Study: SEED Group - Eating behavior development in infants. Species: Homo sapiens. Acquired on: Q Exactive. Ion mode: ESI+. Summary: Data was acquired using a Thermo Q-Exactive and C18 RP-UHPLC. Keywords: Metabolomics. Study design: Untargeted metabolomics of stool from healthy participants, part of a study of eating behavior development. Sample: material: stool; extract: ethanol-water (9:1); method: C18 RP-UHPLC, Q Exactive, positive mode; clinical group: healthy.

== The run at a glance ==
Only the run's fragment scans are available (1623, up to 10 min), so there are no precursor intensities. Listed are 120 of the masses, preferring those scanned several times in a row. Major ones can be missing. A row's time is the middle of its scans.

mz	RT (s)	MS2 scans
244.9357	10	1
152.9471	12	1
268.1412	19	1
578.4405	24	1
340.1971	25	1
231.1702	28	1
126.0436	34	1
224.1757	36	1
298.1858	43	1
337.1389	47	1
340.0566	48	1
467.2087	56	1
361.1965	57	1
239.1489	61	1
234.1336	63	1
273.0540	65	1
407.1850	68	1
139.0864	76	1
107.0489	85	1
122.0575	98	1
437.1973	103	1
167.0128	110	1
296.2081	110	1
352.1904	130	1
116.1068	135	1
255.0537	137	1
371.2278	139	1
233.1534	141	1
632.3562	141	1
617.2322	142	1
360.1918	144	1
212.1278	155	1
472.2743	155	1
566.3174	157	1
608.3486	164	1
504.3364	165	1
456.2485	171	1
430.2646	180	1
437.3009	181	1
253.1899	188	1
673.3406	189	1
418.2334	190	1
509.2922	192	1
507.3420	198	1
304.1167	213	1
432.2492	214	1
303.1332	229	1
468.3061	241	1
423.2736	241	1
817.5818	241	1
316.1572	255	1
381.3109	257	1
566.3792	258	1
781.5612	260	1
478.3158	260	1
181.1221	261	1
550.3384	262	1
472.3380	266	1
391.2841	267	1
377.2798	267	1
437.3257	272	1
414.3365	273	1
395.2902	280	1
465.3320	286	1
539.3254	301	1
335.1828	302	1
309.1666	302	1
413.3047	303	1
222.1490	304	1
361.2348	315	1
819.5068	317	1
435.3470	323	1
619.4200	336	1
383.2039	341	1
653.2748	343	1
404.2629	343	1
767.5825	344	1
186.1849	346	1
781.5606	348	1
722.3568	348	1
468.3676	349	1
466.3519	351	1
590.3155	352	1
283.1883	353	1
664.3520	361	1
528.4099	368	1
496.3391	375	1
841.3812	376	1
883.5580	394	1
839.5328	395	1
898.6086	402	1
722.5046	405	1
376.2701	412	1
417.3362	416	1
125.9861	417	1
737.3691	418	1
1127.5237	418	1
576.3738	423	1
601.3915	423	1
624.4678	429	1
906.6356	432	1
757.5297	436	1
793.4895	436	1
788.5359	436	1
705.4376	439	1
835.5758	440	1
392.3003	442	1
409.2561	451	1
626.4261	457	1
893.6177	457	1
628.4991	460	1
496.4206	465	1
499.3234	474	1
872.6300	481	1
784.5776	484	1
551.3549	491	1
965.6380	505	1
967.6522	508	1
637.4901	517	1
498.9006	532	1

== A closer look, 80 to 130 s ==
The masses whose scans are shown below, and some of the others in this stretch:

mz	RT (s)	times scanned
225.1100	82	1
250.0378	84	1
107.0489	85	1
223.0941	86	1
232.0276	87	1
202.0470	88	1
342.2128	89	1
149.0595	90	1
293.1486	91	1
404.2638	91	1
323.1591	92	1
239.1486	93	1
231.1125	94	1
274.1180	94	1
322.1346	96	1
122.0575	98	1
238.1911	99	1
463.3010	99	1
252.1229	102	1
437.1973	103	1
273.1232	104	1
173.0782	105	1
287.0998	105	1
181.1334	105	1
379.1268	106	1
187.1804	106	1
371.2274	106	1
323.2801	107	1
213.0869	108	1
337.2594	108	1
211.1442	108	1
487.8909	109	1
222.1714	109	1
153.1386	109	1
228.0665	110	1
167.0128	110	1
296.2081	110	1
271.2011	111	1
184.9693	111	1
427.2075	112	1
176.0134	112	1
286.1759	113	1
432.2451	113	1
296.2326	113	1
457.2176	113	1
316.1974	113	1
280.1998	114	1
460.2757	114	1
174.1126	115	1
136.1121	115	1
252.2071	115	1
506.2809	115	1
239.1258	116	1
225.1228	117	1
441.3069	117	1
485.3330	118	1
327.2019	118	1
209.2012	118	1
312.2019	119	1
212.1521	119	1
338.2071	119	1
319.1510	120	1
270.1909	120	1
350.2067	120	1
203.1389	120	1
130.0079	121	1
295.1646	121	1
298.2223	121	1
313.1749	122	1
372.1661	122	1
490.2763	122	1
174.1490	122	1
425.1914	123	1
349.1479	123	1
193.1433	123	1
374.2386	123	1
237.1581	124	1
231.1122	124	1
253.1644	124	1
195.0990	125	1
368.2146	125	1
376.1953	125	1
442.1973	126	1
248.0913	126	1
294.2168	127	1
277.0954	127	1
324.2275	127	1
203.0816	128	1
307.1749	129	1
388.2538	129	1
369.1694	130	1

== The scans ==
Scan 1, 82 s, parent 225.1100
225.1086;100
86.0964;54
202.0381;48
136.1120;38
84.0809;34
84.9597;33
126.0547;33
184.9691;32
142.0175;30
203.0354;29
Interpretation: Small ions: 86.0964 C5H12N+, 84.0809 C5H10N+. Formula: undetermined. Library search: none.

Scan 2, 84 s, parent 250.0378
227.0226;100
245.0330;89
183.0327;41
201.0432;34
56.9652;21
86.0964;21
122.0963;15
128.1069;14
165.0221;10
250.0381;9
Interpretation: Reads as calcium adduct ion (CaC10H12NO4+).

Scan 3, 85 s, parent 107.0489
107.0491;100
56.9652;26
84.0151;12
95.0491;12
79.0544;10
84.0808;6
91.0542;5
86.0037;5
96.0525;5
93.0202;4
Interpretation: Precursor loses CO to 79.0544. Small ions: 91.0542 C7H7+, 79.0544 C6H7+. Formula: undetermined. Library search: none.

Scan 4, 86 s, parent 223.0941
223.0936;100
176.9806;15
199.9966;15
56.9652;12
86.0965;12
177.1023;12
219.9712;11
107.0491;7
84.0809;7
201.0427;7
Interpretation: Small ions: 86.0965 C5H12N+, 84.0809 C5H10N+. Formula: undetermined. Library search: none.

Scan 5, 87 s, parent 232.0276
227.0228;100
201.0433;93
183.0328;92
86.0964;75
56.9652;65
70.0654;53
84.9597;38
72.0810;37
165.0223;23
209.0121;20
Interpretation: Small ions: 70.0654 C4H8N+. Formula: undetermined. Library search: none.

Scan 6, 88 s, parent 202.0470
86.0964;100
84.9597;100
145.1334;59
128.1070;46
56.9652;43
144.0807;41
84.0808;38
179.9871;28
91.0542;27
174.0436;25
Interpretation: Small ions: 91.0542 C7H7+. Formula: undetermined. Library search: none.

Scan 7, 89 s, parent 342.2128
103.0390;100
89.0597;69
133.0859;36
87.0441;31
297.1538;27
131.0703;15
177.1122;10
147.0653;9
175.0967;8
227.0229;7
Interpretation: [M+NH4]+ of C14H28O8; a weak lead is CCOC(=O)COCCOCCOCCOCCOCCO or something close to it.
Peaks: 87.0441 = C4H7O2+ | 89.0597 = C4H9O2+ | 103.0390 = C4H7O3+ | 131.0703 = C6H11O3+ | 133.0859 = C6H13O3+ | 147.0653 = C6H11O4+ | 175.0967 = C8H15O4+ | 177.1122 = C8H17O4+ (loss of C6H15NO4) | 297.1538 = C12H25O8+ (loss of C2H7N)
Ranked candidates for C14H28O8 [M+NH4]+: CCOC(=O)COCCOCCOCCOCCOCCO: 42% | something else: 58%

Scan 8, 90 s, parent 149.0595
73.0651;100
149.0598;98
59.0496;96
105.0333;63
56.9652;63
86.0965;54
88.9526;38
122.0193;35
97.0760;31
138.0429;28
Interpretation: Small ions: 86.0965 C5H12N+, 73.0651 C4H9O+, 59.0496 C3H7O+. Formula: undetermined. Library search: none.

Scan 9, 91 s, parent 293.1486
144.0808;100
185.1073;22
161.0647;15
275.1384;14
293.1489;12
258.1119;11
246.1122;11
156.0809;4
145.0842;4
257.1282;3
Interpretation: Ion C15H21N2O4+, likely [M+H]+ of C15H20N2O4; structure open.
Peaks: 144.0808 = C10H10N+ (loss of C5H11NO4) | 156.0809 = C11H10N+ (loss of C4H11NO4) | 185.1073 = C12H13N2+ (loss of C3H8O4) | 246.1122 = C14H16NO3+ (loss of CH5NO) | 258.1119 = C15H16NO3+ (loss of H2O + NH3) | 275.1384 = C15H19N2O3+ (loss of H2O) | 293.1489 = C15H21N2O4+ precursor
Ranked candidates for C15H20N2O4 [M+H]+: 2-[2-(1H-indol-3-yl)ethylamino]oxane-3,4,5-triol, OC1COC(NCCc2c[nH]c3ccccc23)C(O)C1O: 8% | OCC(O)C(O)C(O)C1NCCc2c1[nH]c1ccccc21 (in silico): 8% | something else: 84%

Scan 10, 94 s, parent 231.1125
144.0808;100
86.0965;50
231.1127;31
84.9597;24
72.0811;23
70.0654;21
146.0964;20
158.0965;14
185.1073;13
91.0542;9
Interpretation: Ion C13H15N2O2+, likely [M+H]+ of C13H14N2O2; structure open.
Peaks: 70.0654 = C4H8N+ (loss of C9H7NO2) | 72.0811 = C4H10N+ (loss of C9H5NO2) | 91.0542 = C7H7+ (loss of C6H8N2O2) | 144.0808 = C10H10N+ (loss of C3H5NO2) | 146.0964 = C10H12N+ (loss of C3H3NO2) | 158.0965 = C11H12N+ (loss of C2H3NO2) | 185.1073 = C12H13N2+ (loss of CH2O2) | 231.1127 = C13H15N2O2+ precursor
Ranked candidates for C13H14N2O2 [M+H]+: CN1Cc2[nH]c3ccccc3c2CC1C(=O)O: 15% | Cc1cccc2c3c([nH]c12)CNC(C(=O)O)C3: 6% | Cc1ccc2[nH]c3c(c2c1)CC(C(=O)O)NC3: 5% | something else: 74%

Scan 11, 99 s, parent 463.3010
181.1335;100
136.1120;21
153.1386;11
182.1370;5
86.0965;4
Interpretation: Tentative formulas, best first: C22H43N2O8+ 0.73. Under C22H43N2O8+: assigned ions: 181.1335 C10H17N2O+, 153.1386 C9H17N2+, 136.1120 C9H14N+. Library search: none.

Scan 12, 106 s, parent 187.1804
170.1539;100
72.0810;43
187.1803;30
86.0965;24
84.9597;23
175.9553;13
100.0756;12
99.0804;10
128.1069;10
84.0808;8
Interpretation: Level 3: C10H22N2O | [M+H]+ | putrescine-C6:0 or isomer | CCCCCC(=O)NCCCCN.
Peaks: 72.0810 = C4H10N+ (loss of C6H13NO) | 84.0808 = C5H10N+ (loss of C5H13NO) | 86.0965 = C5H12N+ (loss of C5H11NO) | 99.0804 = C6H11O+ (loss of C4H12N2) | 128.1069 = C7H14NO+ (loss of C3H9N) | 170.1539 = C10H20NO+ (loss of NH3) | 187.1803 = C10H23N2O+ precursor

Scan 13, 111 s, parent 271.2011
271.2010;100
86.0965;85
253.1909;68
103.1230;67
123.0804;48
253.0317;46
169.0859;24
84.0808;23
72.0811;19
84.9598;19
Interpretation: Ion C14H27N2O3+, likely [M+H]+ of C14H26N2O3; structure open.
Peaks: 72.0811 = C4H10N+ (loss of C10H17NO3) | 84.0808 = C5H10N+ (loss of C9H17NO3) | 86.0965 = C5H12N+ (loss of C9H15NO3) | 103.1230 = C5H15N2+ (loss of C9H12O3) | 123.0804 = C8H11O+ (loss of C6H16N2O2) | 169.0859 = C9H13O3+ (loss of C5H14N2) | 253.1909 = C14H25N2O2+ (loss of H2O) | 271.2010 = C14H27N2O3+ precursor
Ranked candidates for C14H26N2O3 [M+H]+: NCCCCCNC(=O)CC1(CC(=O)O)CCCC1: 13% | something else: 87%

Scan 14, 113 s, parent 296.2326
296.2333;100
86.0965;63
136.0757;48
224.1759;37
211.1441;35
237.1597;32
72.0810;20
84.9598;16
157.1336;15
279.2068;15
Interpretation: Tentative composition C16H30N3O2+.
Peaks: 72.0810 = C4H10N+ | 86.0965 = C5H12N+ | 136.0757 = C8H10NO+ (loss of C8H20N2O) | 157.1336 = C8H17N2O+ (loss of C8H13NO) | 211.1441 = C11H19N2O2+ (loss of C5H11N) | 224.1759 = C12H22N3O+ (loss of C4H8O) | 237.1597 = C13H21N2O2+ (loss of C3H9N) | 279.2068 = C16H27N2O2+ (loss of NH3) | 296.2333 = C16H30N3O2+ precursor

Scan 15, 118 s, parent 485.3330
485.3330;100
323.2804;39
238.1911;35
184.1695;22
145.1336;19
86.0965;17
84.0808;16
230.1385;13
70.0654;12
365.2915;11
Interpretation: Tentative composition C24H45N4O6+.
Peaks: 70.0654 = C4H8N+ | 84.0808 = C5H10N+ | 86.0965 = C5H12N+ | 145.1336 = C7H17N2O+ | 184.1695 = C11H22NO+ | 230.1385 = C11H20NO4+ | 238.1911 = C13H24N3O+ | 323.2804 = C18H35N4O+ (loss of C6H10O5) | 365.2915 = C20H37N4O2+ (loss of C4H8O4) | 485.3330 = C24H45N4O6+ precursor

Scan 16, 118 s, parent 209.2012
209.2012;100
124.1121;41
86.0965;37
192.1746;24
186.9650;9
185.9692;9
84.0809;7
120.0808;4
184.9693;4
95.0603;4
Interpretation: Ion formula C13H25N2+; adduct and structure open.
Peaks: 84.0809 = C5H10N+ (loss of C8H15N) | 86.0965 = C5H12N+ (loss of C8H13N) | 95.0603 = C5H7N2+ (loss of C8H18) | 124.1121 = C8H14N+ (loss of C5H11N) | 192.1746 = C13H22N+ (loss of NH3) | 209.2012 = C13H25N2+ precursor

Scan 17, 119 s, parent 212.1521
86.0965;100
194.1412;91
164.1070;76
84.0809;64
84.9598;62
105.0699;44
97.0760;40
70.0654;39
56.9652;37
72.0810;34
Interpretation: Precursor loses H2O to 194.1412. Small ions: 97.0760 C5H9N2+. Formula: undetermined. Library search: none.

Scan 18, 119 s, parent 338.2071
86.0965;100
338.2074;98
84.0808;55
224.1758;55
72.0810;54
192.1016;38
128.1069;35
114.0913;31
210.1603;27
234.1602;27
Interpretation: Ion C17H28N3O4+, likely [M+H]+ of C17H27N3O4; structure open.
Peaks: 72.0810 = C4H10N+ | 84.0808 = C5H10N+ | 86.0965 = C5H12N+ | 114.0913 = C6H12NO+ | 128.1069 = C7H14NO+ | 192.1016 = C11H14NO2+ (loss of C6H14N2O2) | 210.1603 = C11H20N3O+ (loss of C6H8O3) | 224.1758 = C12H22N3O+ (loss of C5H6O3) | 234.1602 = C13H20N3O+ (loss of C4H8O3) | 338.2074 = C17H28N3O4+ precursor
Ranked candidates for C17H27N3O4 [M+H]+: CCN(CC)CC(O)COc1cc([N+](=O)[O-])ccc1N1CCCC1: 21% | something else: 79%

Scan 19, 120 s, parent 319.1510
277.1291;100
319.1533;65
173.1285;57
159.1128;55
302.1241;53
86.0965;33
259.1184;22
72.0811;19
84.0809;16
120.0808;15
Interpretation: Precursor loses NH3 to 302.1241. Tentative formulas, best first: C14H19N6O3+ 0.77; C13H23N2O7+ 0.18. If right, neutral C14H18N6O3, [M+H]+. Under C14H19N6O3+: assigned product ions: 302.1241 C14H16N5O3+, 277.1291 C13H17N4O3+, 259.1184 C13H15N4O2+, 159.1128 C7H15N2O2+, 120.0808 C8H10N+, 86.0965 C5H12N+, 84.0809 C5H10N+, 72.0811 C4H10N+. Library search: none.

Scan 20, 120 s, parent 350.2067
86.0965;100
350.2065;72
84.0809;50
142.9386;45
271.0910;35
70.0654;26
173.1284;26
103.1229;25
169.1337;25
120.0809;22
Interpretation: Tentative composition C18H28N3O4+.
Peaks: 70.0654 = C4H8N+ | 84.0809 = C5H10N+ | 86.0965 = C5H12N+ | 103.1229 = C5H15N2+ | 120.0809 = C8H10N+ | 169.1337 = C9H17N2O+ (loss of C9H11NO3) | 173.1284 = C8H17N2O2+ (loss of C10H11NO2) | 350.2065 = C18H28N3O4+ precursor

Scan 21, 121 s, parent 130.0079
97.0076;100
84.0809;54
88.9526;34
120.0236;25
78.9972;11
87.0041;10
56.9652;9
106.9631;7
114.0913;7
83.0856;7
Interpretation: Formula: undetermined. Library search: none.

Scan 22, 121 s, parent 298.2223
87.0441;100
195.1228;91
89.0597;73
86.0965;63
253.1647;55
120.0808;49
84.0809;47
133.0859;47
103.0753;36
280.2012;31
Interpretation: Precursor loses C2H7N to 253.1647. Small ions: 89.0597 C4H9O2+, 87.0441 C4H7O2+, 86.0965 C5H12N+, 84.0809 C5H10N+. Formula: undetermined. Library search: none.

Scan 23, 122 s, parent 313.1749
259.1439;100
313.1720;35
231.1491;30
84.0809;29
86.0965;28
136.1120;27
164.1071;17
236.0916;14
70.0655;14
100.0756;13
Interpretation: Tentative composition C15H25N2O5+. This scan alone may not settle the call.
Peaks: 70.0655 = C4H8N+ | 84.0809 = C5H10N+ | 86.0965 = C5H12N+ | 100.0756 = C5H10NO+ | 136.1120 = C9H14N+ (loss of C6H11NO5) | 164.1071 = C10H14NO+ (loss of C5H11NO4) | 231.1491 = C14H19N2O+ | 236.0916 = C12H14NO4+ | 259.1439 = C15H19N2O2+ (loss of 3 H2O) | 313.1720 = C15H25N2O5+ precursor

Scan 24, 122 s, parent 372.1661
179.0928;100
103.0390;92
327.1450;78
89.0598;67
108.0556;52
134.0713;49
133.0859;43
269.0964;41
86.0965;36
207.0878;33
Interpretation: Tentative composition C18H22N5O4+.
Peaks: 86.0965 = C5H12N+ | 103.0390 = C4H7O3+ | 108.0556 = C5H6N3+ | 134.0713 = C7H8N3+ | 179.0928 = C8H11N4O+ (loss of C10H11NO3) | 207.0878 = C9H11N4O2+ (loss of C9H11NO2) | 327.1450 = C17H19N4O3+ (loss of CH3NO)

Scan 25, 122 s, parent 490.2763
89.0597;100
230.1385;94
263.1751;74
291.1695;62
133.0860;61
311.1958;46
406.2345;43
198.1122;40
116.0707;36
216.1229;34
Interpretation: Ion C22H40N3O9+, likely [M+H]+ of C22H39N3O9; structure open. Likely class: Carboxylic acids and derivatives.
Peaks: 89.0597 = C4H9O2+ | 116.0707 = C5H10NO2+ | 133.0860 = C6H13O3+ | 198.1122 = C10H16NO3+ | 216.1229 = C10H18NO4+ | 230.1385 = C11H20NO4+ | 263.1751 = C15H23N2O2+ | 311.1958 = C16H27N2O4+ (loss of C6H13NO5) | 406.2345 = C21H32N3O5+

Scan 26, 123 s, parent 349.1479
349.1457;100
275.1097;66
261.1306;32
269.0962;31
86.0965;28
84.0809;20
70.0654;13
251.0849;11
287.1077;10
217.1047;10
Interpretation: Precursor loses C5H8O4 to 217.1047. Small ions: 86.0965 C5H12N+, 84.0809 C5H10N+, 70.0654 C4H8N+. Formula: undetermined. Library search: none.

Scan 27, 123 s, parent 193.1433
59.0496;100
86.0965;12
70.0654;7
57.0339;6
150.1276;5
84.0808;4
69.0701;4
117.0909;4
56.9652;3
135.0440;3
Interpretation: Small ions: 150.1276 C10H16N+, 86.0965 C5H12N+, 70.0654 C4H8N+, 59.0496 C3H7O+. Formula: undetermined. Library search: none.

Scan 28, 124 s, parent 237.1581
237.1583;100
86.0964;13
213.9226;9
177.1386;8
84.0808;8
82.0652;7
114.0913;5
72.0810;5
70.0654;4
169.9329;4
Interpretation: Ion C11H22N2NaO2+, likely [M+Na]+ of C11H22N2O2; structure open. Another ion of the same compound would help confirm this.
Peaks: 70.0654 = C4H8N+ (loss of C7H14NNaO2) | 72.0810 = C4H10N+ (loss of C7H12NNaO2) | 82.0652 = C5H8N+ (loss of C6H14NNaO2) | 84.0808 = C5H10N+ (loss of C6H12NNaO2) | 86.0964 = C5H12N+ (loss of C6H10NNaO2) | 114.0913 = C6H12NO+ (loss of C5H10NNaO) | 177.1386 = C11H17N2+ | 237.1583 = C11H22N2NaO2+ precursor

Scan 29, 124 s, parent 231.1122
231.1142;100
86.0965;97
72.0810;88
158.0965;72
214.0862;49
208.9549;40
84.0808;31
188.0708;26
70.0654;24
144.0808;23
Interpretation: Tentative composition C13H15N2O2+.
Peaks: 70.0654 = C4H8N+ (loss of C9H7NO2) | 72.0810 = C4H10N+ (loss of C9H5NO2) | 84.0808 = C5H10N+ (loss of C8H5NO2) | 144.0808 = C10H10N+ (loss of C3H5NO2) | 158.0965 = C11H12N+ (loss of C2H3NO2) | 188.0708 = C11H10NO2+ (loss of C2H5N) | 214.0862 = C13H12NO2+ (loss of NH3) | 231.1142 = C13H15N2O2+ precursor
Ranked candidates for C13H14N2O2 [M+H]+: Tetrahydroharman-3-carboxylic acid, CC1NC(C(=O)O)Cc2c1[nH]c1ccccc21: 35% | something else: 65%

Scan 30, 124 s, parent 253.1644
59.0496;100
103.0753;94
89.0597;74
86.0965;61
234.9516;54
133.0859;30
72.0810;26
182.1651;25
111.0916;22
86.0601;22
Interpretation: Small ions: 133.0859 C6H13O3+, 111.0916 C6H11N2+, 103.0753 C5H11O2+, 89.0597 C4H9O2+, 86.0965 C5H12N+, 86.0601 C4H8NO+, 72.0810 C4H10N+, 59.0496 C3H7O+. Formula: undetermined. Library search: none.

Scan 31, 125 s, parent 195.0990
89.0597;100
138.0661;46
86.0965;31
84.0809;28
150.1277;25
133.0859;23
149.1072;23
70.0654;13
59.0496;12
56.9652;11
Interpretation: Small ions: 149.1072 C9H13N2+, 138.0661 C6H8N3O+, 133.0859 C6H13O3+, 89.0597 C4H9O2+, 86.0965 C5H12N+, 84.0809 C5H10N+, 70.0654 C4H8N+, 59.0496 C3H7O+. Formula: undetermined. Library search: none.

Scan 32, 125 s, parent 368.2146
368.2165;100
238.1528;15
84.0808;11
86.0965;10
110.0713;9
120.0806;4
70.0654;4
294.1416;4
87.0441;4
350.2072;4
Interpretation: Tentative composition C16H31N3NaO5+. This scan alone may not settle the call.
Peaks: 70.0654 = C4H8N+ | 84.0808 = C5H10N+ | 86.0965 = C5H12N+ | 87.0441 = C4H7O2+ | 110.0713 = C5H8N3+ | 120.0806 = C8H10N+ | 238.1528 = C10H21N3NaO2+ (loss of C6H10O3) | 294.1416 = C12H21N3NaO4+ (loss of C4H10O) | 368.2165 = C16H31N3NaO5+ precursor
Ranked candidates for C16H31N3O5 [M+Na]+: CCCCCNC(=O)CNC(=O)CCNC(=O)C(O)C(C)(C)CO: 22% | CC(C)(CO)C(O)C(=O)NCCC(=O)NCCCN1CCOCC1: 11% | something else: 67%

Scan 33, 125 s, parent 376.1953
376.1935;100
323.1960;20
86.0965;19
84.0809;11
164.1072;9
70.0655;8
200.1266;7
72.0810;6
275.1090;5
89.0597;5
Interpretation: Small ions: 164.1072 C10H14NO+, 89.0597 C4H9O2+, 86.0965 C5H12N+, 84.0809 C5H10N+, 72.0810 C4H10N+, 70.0655 C4H8N+. Formula: undetermined. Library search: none.

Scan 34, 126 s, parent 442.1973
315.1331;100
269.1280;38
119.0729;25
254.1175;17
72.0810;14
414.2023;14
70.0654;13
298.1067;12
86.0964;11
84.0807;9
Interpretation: Ion C23H28N3O6+, likely [M+H]+ of C23H27N3O6; structure open. Likely class: Carboxylic acids and derivatives.
Peaks: 70.0654 = C4H8N+ | 72.0810 = C4H10N+ | 84.0807 = C5H10N+ | 86.0964 = C5H12N+ | 119.0729 = C8H9N+• | 254.1175 = C16H16NO2+ (loss of C7H12N2O4) | 269.1280 = C16H17N2O2+ (loss of C7H11NO4) | 298.1067 = C17H16NO4+ (loss of C6H12N2O2) | 315.1331 = C17H19N2O4+ (loss of C6H9NO2) | 414.2023 = C22H28N3O5+ (loss of CO)
Ranked candidates for C23H27N3O6 [M+H]+: CC(C)C1NC(=O)C(N)Cc2ccc(O)c(c2)Oc2ccc(cc2)CC(C(=O)O)NC1=O (in silico): 17% | something else: 83%

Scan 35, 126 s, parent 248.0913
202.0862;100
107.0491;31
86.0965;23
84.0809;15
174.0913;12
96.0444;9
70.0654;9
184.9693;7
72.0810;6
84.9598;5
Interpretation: Tentative composition C13H14NO4+.
Peaks: 70.0654 = C4H8N+ (loss of C9H6O4) | 84.0809 = C5H10N+ (loss of C8H4O4) | 96.0444 = C5H6NO+ (loss of C8H8O3) | 107.0491 = C7H7O+ (loss of C6H7NO3) | 174.0913 = C11H12NO+ (loss of C2H2O3) | 202.0862 = C12H12NO2+ (loss of CH2O2)

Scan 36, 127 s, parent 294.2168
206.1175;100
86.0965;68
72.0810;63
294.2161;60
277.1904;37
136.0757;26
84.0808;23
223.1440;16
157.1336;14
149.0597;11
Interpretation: Best formula C16H27N3O2 as [M+H]+; not identified further.
Peaks: 72.0810 = C4H10N+ | 84.0808 = C5H10N+ | 86.0965 = C5H12N+ | 136.0757 = C8H10NO+ (loss of C8H18N2O) | 149.0597 = C9H9O2+ (loss of C7H19N3) | 157.1336 = C8H17N2O+ (loss of C8H11NO) | 206.1175 = C12H16NO2+ (loss of C4H12N2) | 223.1440 = C12H19N2O2+ (loss of C4H9N) | 277.1904 = C16H25N2O2+ (loss of NH3) | 294.2161 = C16H28N3O2+ precursor

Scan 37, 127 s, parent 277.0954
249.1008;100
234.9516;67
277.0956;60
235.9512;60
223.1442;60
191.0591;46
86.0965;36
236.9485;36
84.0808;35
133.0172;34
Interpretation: Precursor loses CO to 249.1008. Small ions: 86.0965 C5H12N+, 84.0808 C5H10N+. Formula: undetermined. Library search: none.

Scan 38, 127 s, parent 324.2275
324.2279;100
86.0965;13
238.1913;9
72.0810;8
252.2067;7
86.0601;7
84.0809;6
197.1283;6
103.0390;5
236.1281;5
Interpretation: Tentative composition C17H30N3O3+.
Peaks: 72.0810 = C4H10N+ | 84.0809 = C5H10N+ | 86.0601 = C4H8NO+ | 86.0965 = C5H12N+ | 103.0390 = C4H7O3+ | 197.1283 = C10H17N2O2+ (loss of C7H13NO) | 236.1281 = C13H18NO3+ (loss of C4H12N2) | 238.1913 = C13H24N3O+ (loss of C4H6O2) | 252.2067 = C14H26N3O+ (loss of C3H4O2) | 324.2279 = C17H30N3O3+ precursor

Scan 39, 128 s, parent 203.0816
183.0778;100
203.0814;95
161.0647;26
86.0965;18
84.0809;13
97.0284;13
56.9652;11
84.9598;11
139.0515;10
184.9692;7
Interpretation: Tentative composition C11H11N2O2+. Another ion of the same compound would help confirm this. Some main peaks are unassigned, so the spectrum may be mixed.

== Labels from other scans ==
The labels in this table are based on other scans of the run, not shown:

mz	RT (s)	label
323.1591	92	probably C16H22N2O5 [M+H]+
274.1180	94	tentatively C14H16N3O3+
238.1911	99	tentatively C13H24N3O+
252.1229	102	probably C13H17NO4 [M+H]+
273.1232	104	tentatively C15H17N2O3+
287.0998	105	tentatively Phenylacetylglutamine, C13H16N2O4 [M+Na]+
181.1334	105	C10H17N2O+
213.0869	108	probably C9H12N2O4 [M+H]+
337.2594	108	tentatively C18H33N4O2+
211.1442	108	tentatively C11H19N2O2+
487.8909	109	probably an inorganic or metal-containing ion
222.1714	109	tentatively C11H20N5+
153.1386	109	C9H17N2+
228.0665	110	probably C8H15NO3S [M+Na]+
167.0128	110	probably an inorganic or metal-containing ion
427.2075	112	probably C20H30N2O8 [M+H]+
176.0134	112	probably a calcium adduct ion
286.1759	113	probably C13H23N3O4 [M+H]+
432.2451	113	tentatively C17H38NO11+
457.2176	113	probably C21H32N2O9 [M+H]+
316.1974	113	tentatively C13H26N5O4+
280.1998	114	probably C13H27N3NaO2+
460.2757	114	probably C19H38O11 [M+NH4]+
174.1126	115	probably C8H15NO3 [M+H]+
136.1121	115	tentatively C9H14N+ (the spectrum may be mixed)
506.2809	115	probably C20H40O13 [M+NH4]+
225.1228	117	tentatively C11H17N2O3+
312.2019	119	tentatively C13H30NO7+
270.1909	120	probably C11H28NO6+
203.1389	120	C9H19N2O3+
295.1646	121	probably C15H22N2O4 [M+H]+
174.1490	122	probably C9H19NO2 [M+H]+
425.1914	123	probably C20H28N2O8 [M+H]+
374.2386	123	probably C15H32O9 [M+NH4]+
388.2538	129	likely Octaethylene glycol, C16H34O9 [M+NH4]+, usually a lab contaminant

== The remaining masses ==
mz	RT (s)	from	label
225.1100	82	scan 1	not assigned
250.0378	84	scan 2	probably a calcium adduct ion
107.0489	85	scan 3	not assigned
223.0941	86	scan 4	not assigned
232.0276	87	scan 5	not assigned
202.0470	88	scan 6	not assigned
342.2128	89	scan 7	tentatively CCOC(=O)COCCOCCOCCOCCOCCO or an isomer, C14H28O8 [M+NH4]+, usually a lab contaminant
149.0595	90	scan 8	not assigned
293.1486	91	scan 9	probably C15H20N2O4 [M+H]+
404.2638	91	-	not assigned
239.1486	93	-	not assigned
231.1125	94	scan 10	probably C13H14N2O2 [M+H]+
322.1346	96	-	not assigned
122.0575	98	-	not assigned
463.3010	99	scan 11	not assigned
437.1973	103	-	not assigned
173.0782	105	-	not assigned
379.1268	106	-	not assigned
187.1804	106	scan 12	tentatively putrescine-C6:0 or an isomer, C10H22N2O [M+H]+
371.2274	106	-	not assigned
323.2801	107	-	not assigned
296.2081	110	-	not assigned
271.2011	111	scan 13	probably C14H26N2O3 [M+H]+
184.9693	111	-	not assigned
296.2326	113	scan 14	tentatively C16H30N3O2+
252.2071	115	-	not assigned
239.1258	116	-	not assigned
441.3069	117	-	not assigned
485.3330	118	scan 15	tentatively C24H45N4O6+
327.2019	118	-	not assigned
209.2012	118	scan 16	C13H25N2+
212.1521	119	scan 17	not assigned
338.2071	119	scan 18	probably C17H27N3O4 [M+H]+
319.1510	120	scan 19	not assigned
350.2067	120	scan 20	tentatively C18H28N3O4+
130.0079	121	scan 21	not assigned
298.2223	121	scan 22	not assigned
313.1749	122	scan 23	tentatively C15H25N2O5+
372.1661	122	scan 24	tentatively C18H22N5O4+
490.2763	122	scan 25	probably C22H39N3O9 [M+H]+
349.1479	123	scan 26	not assigned
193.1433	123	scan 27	not assigned
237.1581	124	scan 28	probably C11H22N2O2 [M+Na]+
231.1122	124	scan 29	tentatively C13H15N2O2+
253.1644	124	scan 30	not assigned
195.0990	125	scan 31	not assigned
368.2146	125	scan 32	tentatively C16H31N3NaO5+
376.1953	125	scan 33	not assigned
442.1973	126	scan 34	probably C23H27N3O6 [M+H]+
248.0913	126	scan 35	tentatively C13H14NO4+
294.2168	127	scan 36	probably C16H27N3O2 [M+H]+
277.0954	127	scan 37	not assigned
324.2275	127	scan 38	tentatively C17H30N3O3+
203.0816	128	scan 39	tentatively C11H11N2O2+ (the spectrum may be mixed)
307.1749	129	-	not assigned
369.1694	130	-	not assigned